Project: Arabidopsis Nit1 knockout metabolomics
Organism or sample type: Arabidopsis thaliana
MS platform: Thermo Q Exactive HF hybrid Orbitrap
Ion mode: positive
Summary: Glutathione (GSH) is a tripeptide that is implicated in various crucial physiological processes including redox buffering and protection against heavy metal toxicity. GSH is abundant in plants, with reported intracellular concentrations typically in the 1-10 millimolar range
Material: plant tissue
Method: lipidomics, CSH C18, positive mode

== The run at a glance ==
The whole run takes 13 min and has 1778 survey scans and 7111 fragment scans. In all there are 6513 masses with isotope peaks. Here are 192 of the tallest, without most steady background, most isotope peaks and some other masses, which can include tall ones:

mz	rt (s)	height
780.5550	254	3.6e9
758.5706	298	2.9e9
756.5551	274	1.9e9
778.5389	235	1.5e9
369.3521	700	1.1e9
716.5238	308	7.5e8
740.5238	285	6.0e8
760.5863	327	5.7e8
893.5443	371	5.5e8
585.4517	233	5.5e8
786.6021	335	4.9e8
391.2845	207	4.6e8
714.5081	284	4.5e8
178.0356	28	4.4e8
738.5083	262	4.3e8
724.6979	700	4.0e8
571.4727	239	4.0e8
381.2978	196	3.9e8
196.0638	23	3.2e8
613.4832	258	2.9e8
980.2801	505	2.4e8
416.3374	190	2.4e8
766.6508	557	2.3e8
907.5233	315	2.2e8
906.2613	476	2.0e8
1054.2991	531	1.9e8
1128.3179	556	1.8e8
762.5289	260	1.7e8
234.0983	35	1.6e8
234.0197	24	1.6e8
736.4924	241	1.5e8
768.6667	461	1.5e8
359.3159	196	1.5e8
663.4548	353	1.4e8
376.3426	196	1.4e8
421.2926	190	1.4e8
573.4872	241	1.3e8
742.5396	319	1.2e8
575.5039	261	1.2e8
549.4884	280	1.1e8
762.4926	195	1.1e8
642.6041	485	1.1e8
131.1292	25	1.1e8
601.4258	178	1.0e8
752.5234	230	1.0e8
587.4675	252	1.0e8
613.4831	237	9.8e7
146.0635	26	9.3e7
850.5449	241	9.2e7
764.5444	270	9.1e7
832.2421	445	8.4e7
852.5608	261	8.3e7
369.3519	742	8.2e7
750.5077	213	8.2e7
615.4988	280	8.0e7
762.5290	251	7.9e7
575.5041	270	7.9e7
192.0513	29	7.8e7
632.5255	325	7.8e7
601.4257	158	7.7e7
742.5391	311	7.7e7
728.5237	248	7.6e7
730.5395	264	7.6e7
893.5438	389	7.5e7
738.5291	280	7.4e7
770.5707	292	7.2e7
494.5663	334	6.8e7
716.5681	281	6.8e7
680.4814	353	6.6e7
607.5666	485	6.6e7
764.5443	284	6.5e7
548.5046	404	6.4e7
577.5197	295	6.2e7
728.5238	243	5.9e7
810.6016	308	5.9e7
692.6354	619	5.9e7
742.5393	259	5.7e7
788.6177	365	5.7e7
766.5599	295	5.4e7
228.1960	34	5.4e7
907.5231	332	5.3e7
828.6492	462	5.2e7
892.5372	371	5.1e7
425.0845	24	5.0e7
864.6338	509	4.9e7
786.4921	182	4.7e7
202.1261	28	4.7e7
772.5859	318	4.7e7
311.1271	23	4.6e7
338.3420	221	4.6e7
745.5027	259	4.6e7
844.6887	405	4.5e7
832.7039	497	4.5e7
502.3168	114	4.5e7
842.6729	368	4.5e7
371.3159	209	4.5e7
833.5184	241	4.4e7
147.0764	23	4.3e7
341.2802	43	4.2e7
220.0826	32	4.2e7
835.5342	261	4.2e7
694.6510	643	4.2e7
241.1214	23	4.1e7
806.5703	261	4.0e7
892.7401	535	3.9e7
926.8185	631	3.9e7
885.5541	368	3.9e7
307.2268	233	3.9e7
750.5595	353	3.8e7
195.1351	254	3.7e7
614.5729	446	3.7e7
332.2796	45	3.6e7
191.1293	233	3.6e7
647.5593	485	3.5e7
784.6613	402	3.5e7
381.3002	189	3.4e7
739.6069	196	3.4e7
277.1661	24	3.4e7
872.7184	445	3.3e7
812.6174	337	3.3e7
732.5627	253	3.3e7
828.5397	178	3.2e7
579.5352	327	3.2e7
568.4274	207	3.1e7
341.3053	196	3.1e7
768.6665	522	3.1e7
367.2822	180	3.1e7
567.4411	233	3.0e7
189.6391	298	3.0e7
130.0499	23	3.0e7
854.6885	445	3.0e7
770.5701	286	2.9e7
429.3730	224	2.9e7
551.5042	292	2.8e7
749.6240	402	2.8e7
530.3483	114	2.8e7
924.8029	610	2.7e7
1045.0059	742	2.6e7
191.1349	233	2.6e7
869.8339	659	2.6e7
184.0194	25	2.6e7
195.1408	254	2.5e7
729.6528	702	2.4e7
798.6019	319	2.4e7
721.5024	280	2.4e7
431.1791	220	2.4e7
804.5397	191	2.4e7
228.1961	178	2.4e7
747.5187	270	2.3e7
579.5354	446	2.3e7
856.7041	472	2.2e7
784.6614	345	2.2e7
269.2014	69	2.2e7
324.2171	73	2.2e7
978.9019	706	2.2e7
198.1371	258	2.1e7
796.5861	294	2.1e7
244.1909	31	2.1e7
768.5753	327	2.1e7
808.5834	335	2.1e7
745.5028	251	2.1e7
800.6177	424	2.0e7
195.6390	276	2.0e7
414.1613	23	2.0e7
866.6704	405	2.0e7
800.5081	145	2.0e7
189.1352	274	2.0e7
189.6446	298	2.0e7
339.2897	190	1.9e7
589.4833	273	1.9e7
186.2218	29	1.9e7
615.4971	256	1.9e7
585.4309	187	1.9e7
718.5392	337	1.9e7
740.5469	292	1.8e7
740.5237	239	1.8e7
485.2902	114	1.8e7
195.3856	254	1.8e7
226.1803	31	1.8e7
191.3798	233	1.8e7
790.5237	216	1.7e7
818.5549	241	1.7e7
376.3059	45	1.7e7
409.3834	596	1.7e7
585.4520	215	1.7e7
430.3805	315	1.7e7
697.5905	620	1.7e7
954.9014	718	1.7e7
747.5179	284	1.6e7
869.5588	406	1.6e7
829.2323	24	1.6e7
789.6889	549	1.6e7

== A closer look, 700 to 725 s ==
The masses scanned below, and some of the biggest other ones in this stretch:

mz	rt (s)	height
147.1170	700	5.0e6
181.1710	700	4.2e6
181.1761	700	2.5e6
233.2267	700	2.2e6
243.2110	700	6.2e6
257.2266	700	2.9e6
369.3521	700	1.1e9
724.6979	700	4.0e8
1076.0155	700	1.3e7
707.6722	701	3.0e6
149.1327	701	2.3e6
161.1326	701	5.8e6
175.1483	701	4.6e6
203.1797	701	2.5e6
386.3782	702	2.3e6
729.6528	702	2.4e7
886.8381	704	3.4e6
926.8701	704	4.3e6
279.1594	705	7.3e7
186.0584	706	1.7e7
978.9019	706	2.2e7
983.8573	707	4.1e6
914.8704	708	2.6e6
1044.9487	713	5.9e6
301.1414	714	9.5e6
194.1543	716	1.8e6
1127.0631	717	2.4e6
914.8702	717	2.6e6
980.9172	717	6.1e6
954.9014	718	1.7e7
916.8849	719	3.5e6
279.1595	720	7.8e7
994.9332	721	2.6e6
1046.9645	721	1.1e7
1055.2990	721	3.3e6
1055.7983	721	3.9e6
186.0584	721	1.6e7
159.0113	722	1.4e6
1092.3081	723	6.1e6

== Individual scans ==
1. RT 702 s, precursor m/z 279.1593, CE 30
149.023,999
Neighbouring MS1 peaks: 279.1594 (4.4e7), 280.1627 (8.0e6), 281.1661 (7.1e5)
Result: Tentatively Dibutyl phthalate, CCCCOC(=O)c1ccccc1C(=O)OCCCC or a related isomer (C16H22O4, [M+H]+). (p = 0.57). Likely class: Benzene and substituted derivatives.
Structure candidates for C16H22O4 [M+H]+, most likely first: Dibutyl phthalate, CCCCOC(=O)c1ccccc1C(=O)OCCCC, p=0.44; Diisobutyl phthalate, CC(C)COC(=O)c1ccccc1C(=O)OCC(C)C, p=0.07; Octyl hydrogen phthalate, CCCCCCCCOC(=O)c1ccccc1C(=O)O, p=0.06; not listed, p=0.43
Peak assignments: 149.023 C8H5O3+ loss of C8H18O

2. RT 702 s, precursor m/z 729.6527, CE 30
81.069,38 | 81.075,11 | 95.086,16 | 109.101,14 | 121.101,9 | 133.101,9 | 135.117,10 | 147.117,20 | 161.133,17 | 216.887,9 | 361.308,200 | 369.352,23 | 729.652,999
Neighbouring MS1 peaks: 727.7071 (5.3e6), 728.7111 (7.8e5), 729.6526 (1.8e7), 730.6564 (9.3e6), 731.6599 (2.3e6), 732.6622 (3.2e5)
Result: Tentatively the lipid CE 22:1 (C49H86O2, [M+Na]+). (p = 0.69).
Peak assignments: 81.069 C6H9+; 95.086 C7H11+; 109.101 C8H13+; 121.101 C9H13+; 133.101 C10H13+; 135.117 C10H15+; 147.117 C11H15+; 161.133 C12H17+; 361.308 C22H42NaO2+; 369.352 C27H45+; 729.652 C49H86NaO2+ precursor

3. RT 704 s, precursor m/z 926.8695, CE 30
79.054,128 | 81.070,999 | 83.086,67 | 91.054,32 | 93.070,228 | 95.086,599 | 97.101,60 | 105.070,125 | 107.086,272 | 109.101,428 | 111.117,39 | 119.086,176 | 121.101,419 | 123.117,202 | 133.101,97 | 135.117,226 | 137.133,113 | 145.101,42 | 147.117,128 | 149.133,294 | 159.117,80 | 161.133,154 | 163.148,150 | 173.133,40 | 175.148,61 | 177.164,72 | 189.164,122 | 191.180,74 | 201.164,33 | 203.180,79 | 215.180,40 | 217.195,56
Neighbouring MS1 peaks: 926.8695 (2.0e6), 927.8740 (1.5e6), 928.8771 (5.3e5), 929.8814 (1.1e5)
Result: Small ions: 163.148 C12H19+, 161.133 C12H17+, 159.117 C12H15+, 149.133 C11H17+, 147.117 C11H15+, 137.133 C10H17+, 135.117 C10H15+, 133.101 C10H13+, 123.117 C9H15+, 121.101 C9H13+, 119.086 C9H11+, 109.101 C8H13+, 107.086 C8H11+, 105.070 C8H9+, 97.101 C7H13+, 95.086 C7H11+, 93.070 C7H9+, 83.086 C6H11+, 81.070 C6H9+, 79.054 C6H7+.

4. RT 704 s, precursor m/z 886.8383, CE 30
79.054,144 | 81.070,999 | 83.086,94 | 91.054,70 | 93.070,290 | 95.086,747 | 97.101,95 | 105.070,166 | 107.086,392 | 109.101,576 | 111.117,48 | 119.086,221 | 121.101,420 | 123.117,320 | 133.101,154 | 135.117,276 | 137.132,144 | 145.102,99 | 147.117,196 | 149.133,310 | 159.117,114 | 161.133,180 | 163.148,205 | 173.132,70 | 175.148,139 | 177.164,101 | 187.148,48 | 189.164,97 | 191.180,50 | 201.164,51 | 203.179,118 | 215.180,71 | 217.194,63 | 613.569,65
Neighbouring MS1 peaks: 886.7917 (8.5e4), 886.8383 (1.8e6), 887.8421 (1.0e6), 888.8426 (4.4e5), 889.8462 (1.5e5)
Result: Ion formula probably C61H108NO2+. (p = 0.58).
Peak assignments: 79.054 C6H7+; 81.070 C6H9+; 83.086 C6H11+; 91.054 C7H7+; 93.070 C7H9+; 95.086 C7H11+; 97.101 C7H13+; 105.070 C8H9+; 107.086 C8H11+; 109.101 C8H13+; 111.117 C8H15+; 119.086 C9H11+; 121.101 C9H13+; 123.117 C9H15+; 133.101 C10H13+; 135.117 C10H15+; 137.132 C10H17+; 145.102 C11H13+; 147.117 C11H15+; 149.133 C11H17+; 159.117 C12H15+; 161.133 C12H17+; 163.148 C12H19+; 173.132 C13H17+; 175.148 C13H19+; 177.164 C13H21+; 187.148 C14H19+; 189.164 C14H21+; 191.180 C14H23+; 201.164 C15H21+; 203.179 C15H23+; 215.180 C16H23+; 217.194 C16H25+

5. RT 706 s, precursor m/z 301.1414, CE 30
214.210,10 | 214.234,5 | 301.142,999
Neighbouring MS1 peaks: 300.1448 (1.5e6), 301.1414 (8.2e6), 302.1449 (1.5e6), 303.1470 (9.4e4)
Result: The ion is C16H22NaO4+. This ion alone may not settle the call.

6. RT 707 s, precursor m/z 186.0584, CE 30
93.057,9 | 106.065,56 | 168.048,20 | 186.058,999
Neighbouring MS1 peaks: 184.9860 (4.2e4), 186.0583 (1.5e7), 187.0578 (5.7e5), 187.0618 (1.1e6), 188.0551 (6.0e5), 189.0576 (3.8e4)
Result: Ion formula probably C8H12NO2S+. This spectrum alone may not be enough to confirm it. (p = 0.82).
Peak assignments: 93.057 C6H7N+•; 106.065 C7H8N+ loss of CH4O2S; 168.048 C8H10NOS+ loss of H2O; 186.058 C8H12NO2S+ precursor

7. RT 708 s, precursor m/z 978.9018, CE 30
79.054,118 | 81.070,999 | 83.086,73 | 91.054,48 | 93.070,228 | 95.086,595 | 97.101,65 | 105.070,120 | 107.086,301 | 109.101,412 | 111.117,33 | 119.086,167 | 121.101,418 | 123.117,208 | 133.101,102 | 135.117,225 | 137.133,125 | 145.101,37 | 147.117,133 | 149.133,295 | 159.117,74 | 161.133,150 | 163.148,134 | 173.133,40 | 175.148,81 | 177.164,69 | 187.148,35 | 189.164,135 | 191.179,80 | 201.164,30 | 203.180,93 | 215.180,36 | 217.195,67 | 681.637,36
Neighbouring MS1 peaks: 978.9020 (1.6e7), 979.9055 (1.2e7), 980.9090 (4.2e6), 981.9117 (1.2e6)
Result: Small ions: 163.148 C12H19+, 161.133 C12H17+, 159.117 C12H15+, 149.133 C11H17+, 147.117 C11H15+, 137.133 C10H17+, 135.117 C10H15+, 133.101 C10H13+, 123.117 C9H15+, 121.101 C9H13+, 119.086 C9H11+, 109.101 C8H13+, 107.086 C8H11+, 105.070 C8H9+, 97.101 C7H13+, 95.086 C7H11+, 93.070 C7H9+, 83.086 C6H11+, 81.070 C6H9+, 79.054 C6H7+.

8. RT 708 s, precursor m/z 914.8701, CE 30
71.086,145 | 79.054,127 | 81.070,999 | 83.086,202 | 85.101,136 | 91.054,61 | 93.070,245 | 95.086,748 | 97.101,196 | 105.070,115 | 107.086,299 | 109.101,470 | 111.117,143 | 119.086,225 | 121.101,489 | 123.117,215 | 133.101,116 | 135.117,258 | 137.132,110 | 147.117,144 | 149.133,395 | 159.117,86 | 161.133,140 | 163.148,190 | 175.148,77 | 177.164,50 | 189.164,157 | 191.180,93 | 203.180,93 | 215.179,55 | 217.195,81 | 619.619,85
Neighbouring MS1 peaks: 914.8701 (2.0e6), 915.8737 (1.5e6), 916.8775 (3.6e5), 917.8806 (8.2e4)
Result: Small ions: 163.148 C12H19+, 161.133 C12H17+, 159.117 C12H15+, 149.133 C11H17+, 147.117 C11H15+, 137.132 C10H17+, 135.117 C10H15+, 133.101 C10H13+, 123.117 C9H15+, 121.101 C9H13+, 119.086 C9H11+, 111.117 C8H15+, 109.101 C8H13+, 107.086 C8H11+, 105.070 C8H9+, 97.101 C7H13+, 95.086 C7H11+, 93.070 C7H9+, 91.054 C7H7+, 85.101 C6H13+, 83.086 C6H11+, 81.070 C6H9+, 79.054 C6H7+, 71.086 C5H11+.

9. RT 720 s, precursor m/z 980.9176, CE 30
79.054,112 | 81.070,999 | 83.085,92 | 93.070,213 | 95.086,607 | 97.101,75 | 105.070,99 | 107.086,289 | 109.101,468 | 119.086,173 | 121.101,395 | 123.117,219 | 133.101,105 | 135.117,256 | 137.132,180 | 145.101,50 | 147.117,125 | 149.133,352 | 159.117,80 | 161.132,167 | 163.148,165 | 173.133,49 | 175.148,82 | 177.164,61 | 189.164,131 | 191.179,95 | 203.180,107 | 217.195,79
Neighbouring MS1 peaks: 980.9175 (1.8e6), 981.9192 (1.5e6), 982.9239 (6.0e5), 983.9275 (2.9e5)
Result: Small ions: 163.148 C12H19+, 161.132 C12H17+, 159.117 C12H15+, 149.133 C11H17+, 147.117 C11H15+, 137.132 C10H17+, 135.117 C10H15+, 133.101 C10H13+, 123.117 C9H15+, 121.101 C9H13+, 119.086 C9H11+, 109.101 C8H13+, 107.086 C8H11+, 105.070 C8H9+, 97.101 C7H13+, 95.086 C7H11+, 93.070 C7H9+, 83.085 C6H11+, 81.070 C6H9+, 79.054 C6H7+.

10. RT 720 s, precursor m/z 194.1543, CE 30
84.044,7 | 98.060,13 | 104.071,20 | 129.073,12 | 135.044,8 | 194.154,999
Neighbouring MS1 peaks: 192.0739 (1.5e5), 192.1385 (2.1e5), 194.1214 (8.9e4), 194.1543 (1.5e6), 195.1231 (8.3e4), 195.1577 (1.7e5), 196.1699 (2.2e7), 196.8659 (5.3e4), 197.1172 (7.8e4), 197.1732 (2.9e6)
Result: The ion is C12H20NO+. This scan alone may not settle the call.

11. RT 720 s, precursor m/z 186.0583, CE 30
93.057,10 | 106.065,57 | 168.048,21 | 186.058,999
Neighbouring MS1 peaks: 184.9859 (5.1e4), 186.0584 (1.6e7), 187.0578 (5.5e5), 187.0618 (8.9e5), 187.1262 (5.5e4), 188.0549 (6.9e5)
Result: Ion formula probably C8H12NO2S+. This spectrum alone may not be enough to confirm it. (p = 0.77).
Peak assignments: 93.057 C6H7N+•; 106.065 C7H8N+ loss of CH4O2S; 168.048 C8H10NOS+ loss of H2O; 186.058 C8H12NO2S+ precursor

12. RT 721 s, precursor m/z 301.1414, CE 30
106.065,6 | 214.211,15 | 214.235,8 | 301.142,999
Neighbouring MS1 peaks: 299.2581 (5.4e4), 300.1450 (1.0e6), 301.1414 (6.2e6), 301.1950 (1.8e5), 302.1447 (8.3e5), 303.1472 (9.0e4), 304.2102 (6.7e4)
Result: Ion formula probably C16H22NaO4+. This scan alone may not settle the call.

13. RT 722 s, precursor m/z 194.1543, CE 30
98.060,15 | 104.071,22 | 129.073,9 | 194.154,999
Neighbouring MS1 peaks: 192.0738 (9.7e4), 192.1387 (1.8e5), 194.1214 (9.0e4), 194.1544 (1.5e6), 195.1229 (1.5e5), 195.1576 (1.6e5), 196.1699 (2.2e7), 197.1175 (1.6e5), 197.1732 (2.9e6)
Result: The ion is C12H20NO+. This scan alone may not settle the call.

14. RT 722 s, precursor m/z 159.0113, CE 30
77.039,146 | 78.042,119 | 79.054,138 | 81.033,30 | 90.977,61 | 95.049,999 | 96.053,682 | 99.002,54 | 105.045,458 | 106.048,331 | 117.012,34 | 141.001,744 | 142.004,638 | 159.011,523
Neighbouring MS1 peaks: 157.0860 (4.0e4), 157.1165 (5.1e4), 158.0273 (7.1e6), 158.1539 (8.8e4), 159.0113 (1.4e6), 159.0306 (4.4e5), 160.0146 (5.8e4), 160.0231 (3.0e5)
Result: Best structure, with high confidence: Benzenesulfonic acid, O=S(=O)(O)c1ccccc1 (C6H6O3S, [M+H]+).

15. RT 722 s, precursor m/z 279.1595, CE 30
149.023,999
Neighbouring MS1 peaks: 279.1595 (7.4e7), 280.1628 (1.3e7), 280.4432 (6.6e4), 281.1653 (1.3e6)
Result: Tentatively Dibutyl phthalate, CCCCOC(=O)c1ccccc1C(=O)OCCCC or a related isomer (C16H22O4, [M+H]+). (p = 0.57). Likely class: Benzene and substituted derivatives.
Structure candidates for C16H22O4 [M+H]+, most likely first: Dibutyl phthalate, CCCCOC(=O)c1ccccc1C(=O)OCCCC, p=0.44; Diisobutyl phthalate, CC(C)COC(=O)c1ccccc1C(=O)OCC(C)C, p=0.06; Octyl hydrogen phthalate, CCCCCCCCOC(=O)c1ccccc1C(=O)O, p=0.05; not listed, p=0.45
Peak assignments: 149.023 C8H5O3+ loss of C8H18O

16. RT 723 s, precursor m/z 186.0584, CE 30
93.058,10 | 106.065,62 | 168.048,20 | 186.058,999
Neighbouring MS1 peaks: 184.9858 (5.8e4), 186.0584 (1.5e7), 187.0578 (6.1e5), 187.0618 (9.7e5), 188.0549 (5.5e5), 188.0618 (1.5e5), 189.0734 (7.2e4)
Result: Ion formula probably C8H12NO2S+. This spectrum alone may not be enough to confirm it. (p = 0.82).
Peak assignments: 93.058 C6H7N+•; 106.065 C7H8N+ loss of CH4O2S; 168.048 C8H10NOS+ loss of H2O; 186.058 C8H12NO2S+ precursor

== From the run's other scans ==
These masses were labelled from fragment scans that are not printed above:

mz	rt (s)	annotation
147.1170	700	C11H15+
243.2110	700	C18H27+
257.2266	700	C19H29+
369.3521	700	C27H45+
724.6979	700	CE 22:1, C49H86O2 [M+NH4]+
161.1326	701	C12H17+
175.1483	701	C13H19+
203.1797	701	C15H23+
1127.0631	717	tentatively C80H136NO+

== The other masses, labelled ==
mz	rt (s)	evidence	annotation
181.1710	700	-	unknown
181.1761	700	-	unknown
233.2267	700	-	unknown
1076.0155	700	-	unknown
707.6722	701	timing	probably [M+H]+ of the molecule that gives 724.6979 (CE 22:1)
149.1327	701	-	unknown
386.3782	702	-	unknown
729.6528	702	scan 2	tentatively CE 22:1, C49H86O2 [M+Na]+
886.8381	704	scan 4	tentatively C61H108NO2+
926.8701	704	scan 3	unknown
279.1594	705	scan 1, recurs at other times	tentatively Dibutyl phthalate or an isomer, C16H22O4 [M+H]+, usually a lab contaminant (perhaps background, or a peak's tail)
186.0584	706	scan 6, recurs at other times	tentatively C8H12NO2S+ (perhaps background, or a peak's tail)
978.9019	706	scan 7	unknown
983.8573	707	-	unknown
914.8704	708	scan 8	unknown
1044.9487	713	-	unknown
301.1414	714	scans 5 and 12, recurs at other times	probably C16H22NaO4+ (perhaps background, or a peak's tail)
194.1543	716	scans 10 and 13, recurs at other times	probably C12H20NO+ (perhaps background, or a peak's tail)
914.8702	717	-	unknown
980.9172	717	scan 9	unknown
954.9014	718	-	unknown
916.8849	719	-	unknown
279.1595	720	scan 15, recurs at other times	tentatively Dibutyl phthalate or an isomer, C16H22O4 [M+H]+, usually a lab contaminant (perhaps background, or a peak's tail)
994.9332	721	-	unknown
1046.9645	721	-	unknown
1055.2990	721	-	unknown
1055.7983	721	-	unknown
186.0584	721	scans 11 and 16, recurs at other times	tentatively C8H12NO2S+ (perhaps background, or a peak's tail)
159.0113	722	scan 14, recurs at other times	likely Benzenesulfonic acid, C6H6O3S [M+H]+, usually a lab contaminant (perhaps background, or a peak's tail)
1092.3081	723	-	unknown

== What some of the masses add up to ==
- At 700 s, 2 masses probably come from one molecule, CE 22:1 (C49H86O2): 724.6979 [M+NH4]+ and 707.6722 [M+H]+.